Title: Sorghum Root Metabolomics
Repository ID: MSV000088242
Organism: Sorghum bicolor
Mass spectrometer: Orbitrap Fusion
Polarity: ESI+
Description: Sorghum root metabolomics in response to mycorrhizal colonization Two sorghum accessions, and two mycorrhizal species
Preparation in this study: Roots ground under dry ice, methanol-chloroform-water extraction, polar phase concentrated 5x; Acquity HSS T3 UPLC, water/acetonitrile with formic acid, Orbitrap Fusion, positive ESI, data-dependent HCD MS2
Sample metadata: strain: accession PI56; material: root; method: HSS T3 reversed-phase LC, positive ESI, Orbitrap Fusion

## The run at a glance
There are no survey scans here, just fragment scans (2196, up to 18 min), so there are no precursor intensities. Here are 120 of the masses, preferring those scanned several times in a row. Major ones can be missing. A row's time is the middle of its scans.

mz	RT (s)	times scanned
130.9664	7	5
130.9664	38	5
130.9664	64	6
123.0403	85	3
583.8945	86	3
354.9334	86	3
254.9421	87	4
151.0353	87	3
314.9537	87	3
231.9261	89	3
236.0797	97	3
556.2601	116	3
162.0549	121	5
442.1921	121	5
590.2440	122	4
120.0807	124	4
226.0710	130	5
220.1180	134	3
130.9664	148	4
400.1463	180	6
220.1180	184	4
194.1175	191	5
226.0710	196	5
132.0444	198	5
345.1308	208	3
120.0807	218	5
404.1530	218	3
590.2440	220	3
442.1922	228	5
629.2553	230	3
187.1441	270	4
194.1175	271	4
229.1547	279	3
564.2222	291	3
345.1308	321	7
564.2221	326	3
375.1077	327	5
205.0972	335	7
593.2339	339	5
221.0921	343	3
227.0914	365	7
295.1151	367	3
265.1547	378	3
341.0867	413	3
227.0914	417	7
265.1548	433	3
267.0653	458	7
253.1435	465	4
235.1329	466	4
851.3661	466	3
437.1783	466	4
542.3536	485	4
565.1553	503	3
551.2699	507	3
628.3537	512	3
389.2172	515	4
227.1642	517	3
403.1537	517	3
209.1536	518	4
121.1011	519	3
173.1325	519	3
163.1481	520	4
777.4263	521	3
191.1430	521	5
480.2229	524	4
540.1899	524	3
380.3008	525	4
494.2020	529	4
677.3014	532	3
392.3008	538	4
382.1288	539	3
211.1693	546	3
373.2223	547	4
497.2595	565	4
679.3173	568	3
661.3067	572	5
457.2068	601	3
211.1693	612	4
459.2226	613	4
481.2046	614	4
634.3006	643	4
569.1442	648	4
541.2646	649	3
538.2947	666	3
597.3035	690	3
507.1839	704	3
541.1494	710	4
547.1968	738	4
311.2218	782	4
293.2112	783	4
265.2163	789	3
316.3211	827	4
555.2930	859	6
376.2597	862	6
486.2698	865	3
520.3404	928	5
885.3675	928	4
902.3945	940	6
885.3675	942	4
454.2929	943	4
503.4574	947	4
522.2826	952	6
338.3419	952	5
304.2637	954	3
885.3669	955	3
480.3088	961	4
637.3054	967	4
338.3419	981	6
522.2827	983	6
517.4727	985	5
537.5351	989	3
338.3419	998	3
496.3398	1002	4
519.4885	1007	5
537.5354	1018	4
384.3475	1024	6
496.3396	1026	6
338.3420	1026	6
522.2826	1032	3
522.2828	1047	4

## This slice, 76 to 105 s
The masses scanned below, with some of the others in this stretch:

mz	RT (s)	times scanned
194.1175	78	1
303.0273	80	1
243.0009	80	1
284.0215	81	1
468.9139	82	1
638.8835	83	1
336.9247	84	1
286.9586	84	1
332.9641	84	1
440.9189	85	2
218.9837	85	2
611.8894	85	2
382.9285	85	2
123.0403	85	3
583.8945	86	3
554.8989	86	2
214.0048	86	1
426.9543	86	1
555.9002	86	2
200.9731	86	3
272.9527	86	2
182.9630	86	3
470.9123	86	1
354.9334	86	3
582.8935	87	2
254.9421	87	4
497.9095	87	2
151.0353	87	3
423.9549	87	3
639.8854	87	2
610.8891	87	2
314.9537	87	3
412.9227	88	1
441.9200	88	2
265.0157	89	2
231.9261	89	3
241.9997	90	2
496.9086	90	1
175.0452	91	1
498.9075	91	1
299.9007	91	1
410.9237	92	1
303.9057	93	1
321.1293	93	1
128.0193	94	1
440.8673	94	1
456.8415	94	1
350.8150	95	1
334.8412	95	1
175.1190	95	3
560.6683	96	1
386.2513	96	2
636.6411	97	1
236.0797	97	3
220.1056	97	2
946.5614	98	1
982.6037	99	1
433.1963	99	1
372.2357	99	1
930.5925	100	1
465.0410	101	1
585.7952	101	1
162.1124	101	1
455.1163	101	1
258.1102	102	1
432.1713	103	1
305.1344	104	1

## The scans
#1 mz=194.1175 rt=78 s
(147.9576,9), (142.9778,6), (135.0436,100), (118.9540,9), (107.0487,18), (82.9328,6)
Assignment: The ion is C11H16NO2+.
Annotated peaks:
135.0436: C8H7O2+ (C3H9N lost)
107.0487: C7H7O+ (C4H9NO lost)

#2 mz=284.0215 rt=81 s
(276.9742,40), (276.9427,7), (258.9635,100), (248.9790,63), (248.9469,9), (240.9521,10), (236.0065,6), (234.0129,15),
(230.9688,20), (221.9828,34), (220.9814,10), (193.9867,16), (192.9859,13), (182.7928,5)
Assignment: Reads as inorganic or metal-containing ion.

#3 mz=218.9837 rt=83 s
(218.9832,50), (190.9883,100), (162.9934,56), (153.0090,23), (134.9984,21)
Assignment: Likely calcium adduct ion: CaC8H5NO4+.

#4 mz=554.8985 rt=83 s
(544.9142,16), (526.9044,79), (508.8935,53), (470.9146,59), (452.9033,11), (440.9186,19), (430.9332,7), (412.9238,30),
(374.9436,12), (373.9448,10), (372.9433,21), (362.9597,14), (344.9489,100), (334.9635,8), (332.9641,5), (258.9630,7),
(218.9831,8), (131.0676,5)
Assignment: Reads as inorganic or metal-containing ion.

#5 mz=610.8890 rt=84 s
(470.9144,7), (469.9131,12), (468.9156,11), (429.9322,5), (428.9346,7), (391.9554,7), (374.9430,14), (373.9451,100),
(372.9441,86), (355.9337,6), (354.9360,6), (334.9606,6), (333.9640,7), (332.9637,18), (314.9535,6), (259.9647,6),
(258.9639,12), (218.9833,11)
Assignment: Reads as inorganic or metal-containing ion.

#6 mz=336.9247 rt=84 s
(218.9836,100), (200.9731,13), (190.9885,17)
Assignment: Reads as inorganic or metal-containing ion.

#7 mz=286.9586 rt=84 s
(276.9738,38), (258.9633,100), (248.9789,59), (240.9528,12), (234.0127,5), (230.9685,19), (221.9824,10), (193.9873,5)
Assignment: Reads as inorganic or metal-containing ion.

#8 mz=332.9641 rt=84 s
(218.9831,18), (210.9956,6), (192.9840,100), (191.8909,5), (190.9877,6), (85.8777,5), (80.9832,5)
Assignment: Reads as inorganic or metal-containing ion.

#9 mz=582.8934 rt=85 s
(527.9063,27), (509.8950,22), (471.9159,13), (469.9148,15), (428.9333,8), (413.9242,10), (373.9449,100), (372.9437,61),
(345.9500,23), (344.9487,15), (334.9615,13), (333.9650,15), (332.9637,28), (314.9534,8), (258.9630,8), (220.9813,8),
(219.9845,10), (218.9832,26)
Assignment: Reads as inorganic or metal-containing ion.

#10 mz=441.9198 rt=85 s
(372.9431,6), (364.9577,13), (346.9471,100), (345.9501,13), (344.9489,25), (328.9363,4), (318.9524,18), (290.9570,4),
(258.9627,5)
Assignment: Reads as inorganic or metal-containing ion.

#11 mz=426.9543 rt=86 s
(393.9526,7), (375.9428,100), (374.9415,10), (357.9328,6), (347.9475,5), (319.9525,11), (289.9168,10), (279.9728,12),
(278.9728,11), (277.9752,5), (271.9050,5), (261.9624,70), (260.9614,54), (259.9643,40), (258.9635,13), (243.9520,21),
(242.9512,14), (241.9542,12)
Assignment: Reads as inorganic or metal-containing ion.

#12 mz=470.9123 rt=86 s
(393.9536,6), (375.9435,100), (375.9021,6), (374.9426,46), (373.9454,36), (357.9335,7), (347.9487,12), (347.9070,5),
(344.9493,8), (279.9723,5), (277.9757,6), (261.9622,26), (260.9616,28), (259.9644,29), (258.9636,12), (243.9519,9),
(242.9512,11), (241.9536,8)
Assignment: Reads as inorganic or metal-containing ion.

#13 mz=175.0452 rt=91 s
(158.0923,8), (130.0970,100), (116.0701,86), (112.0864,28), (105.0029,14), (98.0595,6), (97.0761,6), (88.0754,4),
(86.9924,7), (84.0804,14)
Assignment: By mass alone: 98.0595 C5H8NO+.

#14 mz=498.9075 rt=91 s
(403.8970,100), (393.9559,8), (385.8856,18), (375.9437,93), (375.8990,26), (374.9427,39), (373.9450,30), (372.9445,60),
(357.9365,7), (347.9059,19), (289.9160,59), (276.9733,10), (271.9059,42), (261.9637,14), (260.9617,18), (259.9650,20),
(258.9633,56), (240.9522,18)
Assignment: Reads as inorganic or metal-containing ion.

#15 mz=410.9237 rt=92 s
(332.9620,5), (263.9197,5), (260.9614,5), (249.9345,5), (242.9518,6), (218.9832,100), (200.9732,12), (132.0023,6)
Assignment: Reads as inorganic or metal-containing ion.

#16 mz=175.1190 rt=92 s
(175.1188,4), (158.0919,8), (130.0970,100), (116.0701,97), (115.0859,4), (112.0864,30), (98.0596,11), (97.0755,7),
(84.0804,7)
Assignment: C6H14N4O2, seen as [M+H]+; assigned to Arginine, NC(N)=NCCCC(N)C(=O)O.
Annotated peaks:
175.1188: C6H15N4O2+ (precursor)
158.0919: C6H12N3O2+ (NH3 lost)
130.0970: C5H12N3O+ (CH3NO lost)
116.0701: C5H10NO2+ from *CCCC(N)C(=O)O
115.0859: C5H11N2O+ (CH4N2O lost)
112.0864: C5H10N3+ (CH5NO2 lost)
98.0596: C5H8NO+ (CH7N3O lost)
97.0755: C5H9N2+ (CH6N2O2 lost)
84.0804: C5H10N+ (CH5N3O2 lost)
Possible structures for C6H14N4O2 [M+H]+ (probability):
Arginine, NC(N)=NCCCC(N)C(=O)O: 0.91
none of these: 0.09

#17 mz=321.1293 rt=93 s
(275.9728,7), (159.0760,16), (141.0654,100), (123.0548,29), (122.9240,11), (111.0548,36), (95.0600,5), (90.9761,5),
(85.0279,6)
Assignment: Ion C12H21N2O8+, likely [M+H]+ of C12H20N2O8; structure open.
Annotated peaks:
159.0760: C6H11N2O3+
141.0654: C6H9N2O2+
123.0548: C6H7N2O+
111.0548: C5H7N2O+
95.0600: C5H7N2+
85.0279: C4H5O2+

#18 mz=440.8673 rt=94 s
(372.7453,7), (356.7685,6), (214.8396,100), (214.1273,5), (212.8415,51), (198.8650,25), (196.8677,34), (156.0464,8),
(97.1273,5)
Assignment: Reads as inorganic or metal-containing ion.

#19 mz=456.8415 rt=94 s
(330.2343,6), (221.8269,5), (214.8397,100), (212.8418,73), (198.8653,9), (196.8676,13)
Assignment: Reads as inorganic or metal-containing ion.

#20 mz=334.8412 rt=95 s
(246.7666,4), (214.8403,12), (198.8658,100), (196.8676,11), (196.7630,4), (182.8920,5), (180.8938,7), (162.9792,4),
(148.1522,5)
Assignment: Reads as inorganic or metal-containing ion.

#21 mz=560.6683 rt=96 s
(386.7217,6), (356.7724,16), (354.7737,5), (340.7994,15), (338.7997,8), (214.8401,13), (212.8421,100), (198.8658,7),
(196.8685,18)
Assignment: Reads as inorganic or metal-containing ion.

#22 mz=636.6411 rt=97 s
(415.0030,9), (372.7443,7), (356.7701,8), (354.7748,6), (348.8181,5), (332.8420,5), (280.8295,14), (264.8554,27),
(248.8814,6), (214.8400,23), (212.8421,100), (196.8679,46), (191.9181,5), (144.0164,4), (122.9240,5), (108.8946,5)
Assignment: Reads as inorganic or metal-containing ion.

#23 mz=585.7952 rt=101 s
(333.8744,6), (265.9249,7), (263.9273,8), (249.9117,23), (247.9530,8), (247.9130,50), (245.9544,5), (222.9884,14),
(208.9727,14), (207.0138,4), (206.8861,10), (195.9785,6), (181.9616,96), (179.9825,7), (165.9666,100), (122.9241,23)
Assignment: Reads as inorganic or metal-containing ion.

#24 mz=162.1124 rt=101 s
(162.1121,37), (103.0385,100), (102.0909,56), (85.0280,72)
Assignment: The ion is C7H16NO3+.
Annotated peaks:
162.1121: C7H16NO3+ (precursor)
103.0385: C4H7O3+ (C3H9N lost)
102.0909: C5H12NO+ (C2H4O2 lost)
85.0280: C4H5O2+

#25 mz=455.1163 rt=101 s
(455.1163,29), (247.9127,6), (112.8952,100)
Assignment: Best ion formula, uncertain: C18H24NaO12+. This scan alone may not settle the call. Some main peaks are unassigned, so the spectrum may be mixed.

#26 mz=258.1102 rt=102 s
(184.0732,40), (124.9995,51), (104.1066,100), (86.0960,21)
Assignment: [M+H]+ of Glycero-3-phosphocholine (C8H20NO6P); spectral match. C[N+](C)(C)CCOP(=O)([O-])OCC(O)CO.
Annotated peaks:
184.0732: C5H15NO4P+ (C3H6O2 lost)
124.9995: C2H6O4P+
104.1066: C5H14NO+
86.0960: C5H12N+

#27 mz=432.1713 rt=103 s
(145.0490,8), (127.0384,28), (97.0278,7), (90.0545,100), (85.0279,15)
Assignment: Best ion formula, uncertain: C15H30NO13+. Another ion of the same compound would help confirm this.
Annotated peaks:
145.0490: C6H9O4+
127.0384: C6H7O3+
97.0278: C5H5O2+
90.0545: C3H8NO2+
85.0279: C4H5O2+

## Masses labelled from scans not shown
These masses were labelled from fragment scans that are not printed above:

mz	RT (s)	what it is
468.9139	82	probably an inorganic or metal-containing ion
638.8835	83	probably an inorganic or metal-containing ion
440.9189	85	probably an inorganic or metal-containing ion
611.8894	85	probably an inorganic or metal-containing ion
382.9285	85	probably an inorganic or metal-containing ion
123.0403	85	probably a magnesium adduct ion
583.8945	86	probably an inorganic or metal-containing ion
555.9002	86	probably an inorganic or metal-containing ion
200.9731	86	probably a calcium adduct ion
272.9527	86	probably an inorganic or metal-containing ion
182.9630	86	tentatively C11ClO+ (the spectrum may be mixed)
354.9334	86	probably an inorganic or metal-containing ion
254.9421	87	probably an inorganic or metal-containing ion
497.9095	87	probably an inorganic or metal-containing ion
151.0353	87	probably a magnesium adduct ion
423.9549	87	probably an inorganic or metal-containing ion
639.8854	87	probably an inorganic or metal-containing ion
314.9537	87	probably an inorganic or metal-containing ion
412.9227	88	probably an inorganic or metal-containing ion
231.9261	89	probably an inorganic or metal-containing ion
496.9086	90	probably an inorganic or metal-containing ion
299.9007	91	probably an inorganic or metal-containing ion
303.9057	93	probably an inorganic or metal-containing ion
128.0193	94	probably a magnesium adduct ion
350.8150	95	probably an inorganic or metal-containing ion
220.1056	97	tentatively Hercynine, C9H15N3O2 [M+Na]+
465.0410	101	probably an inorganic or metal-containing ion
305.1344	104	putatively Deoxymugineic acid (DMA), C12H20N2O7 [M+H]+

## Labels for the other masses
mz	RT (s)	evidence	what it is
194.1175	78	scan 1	C11H16NO2+
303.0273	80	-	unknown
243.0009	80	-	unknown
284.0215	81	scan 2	probably an inorganic or metal-containing ion
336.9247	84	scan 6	probably an inorganic or metal-containing ion
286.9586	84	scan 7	probably an inorganic or metal-containing ion
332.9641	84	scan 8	probably an inorganic or metal-containing ion
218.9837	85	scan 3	probably a calcium adduct ion
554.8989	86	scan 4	probably an inorganic or metal-containing ion
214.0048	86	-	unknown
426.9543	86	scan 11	probably an inorganic or metal-containing ion
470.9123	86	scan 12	probably an inorganic or metal-containing ion
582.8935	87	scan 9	probably an inorganic or metal-containing ion
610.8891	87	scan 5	probably an inorganic or metal-containing ion
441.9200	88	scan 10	probably an inorganic or metal-containing ion
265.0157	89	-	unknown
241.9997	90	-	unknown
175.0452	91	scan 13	unknown
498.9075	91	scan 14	probably an inorganic or metal-containing ion
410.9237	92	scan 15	probably an inorganic or metal-containing ion
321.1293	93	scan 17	probably C12H20N2O8 [M+H]+
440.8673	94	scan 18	probably an inorganic or metal-containing ion
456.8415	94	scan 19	probably an inorganic or metal-containing ion
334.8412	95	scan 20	probably an inorganic or metal-containing ion
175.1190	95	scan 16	Arginine, C6H14N4O2 [M+H]+
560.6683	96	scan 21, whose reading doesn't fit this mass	unknown
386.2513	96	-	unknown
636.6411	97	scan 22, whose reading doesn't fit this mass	unknown
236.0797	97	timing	probably [M+K]+ of the molecule that gives 220.1056 (tentatively Hercynine)
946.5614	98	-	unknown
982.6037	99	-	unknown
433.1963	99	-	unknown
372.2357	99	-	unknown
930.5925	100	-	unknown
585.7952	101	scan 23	probably an inorganic or metal-containing ion
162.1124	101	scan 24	C7H16NO3+
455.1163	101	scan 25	tentatively C18H24NaO12+ (the spectrum may be mixed)
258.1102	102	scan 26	putatively Glycero-3-phosphocholine, C8H20NO6P [M+H]+
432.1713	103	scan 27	tentatively C15H30NO13+

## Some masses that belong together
- At 97 s, 2 masses probably come from one molecule, tentatively Hercynine (C9H15N3O2): 220.1056 [M+Na]+ and 236.0797 [M+K]+.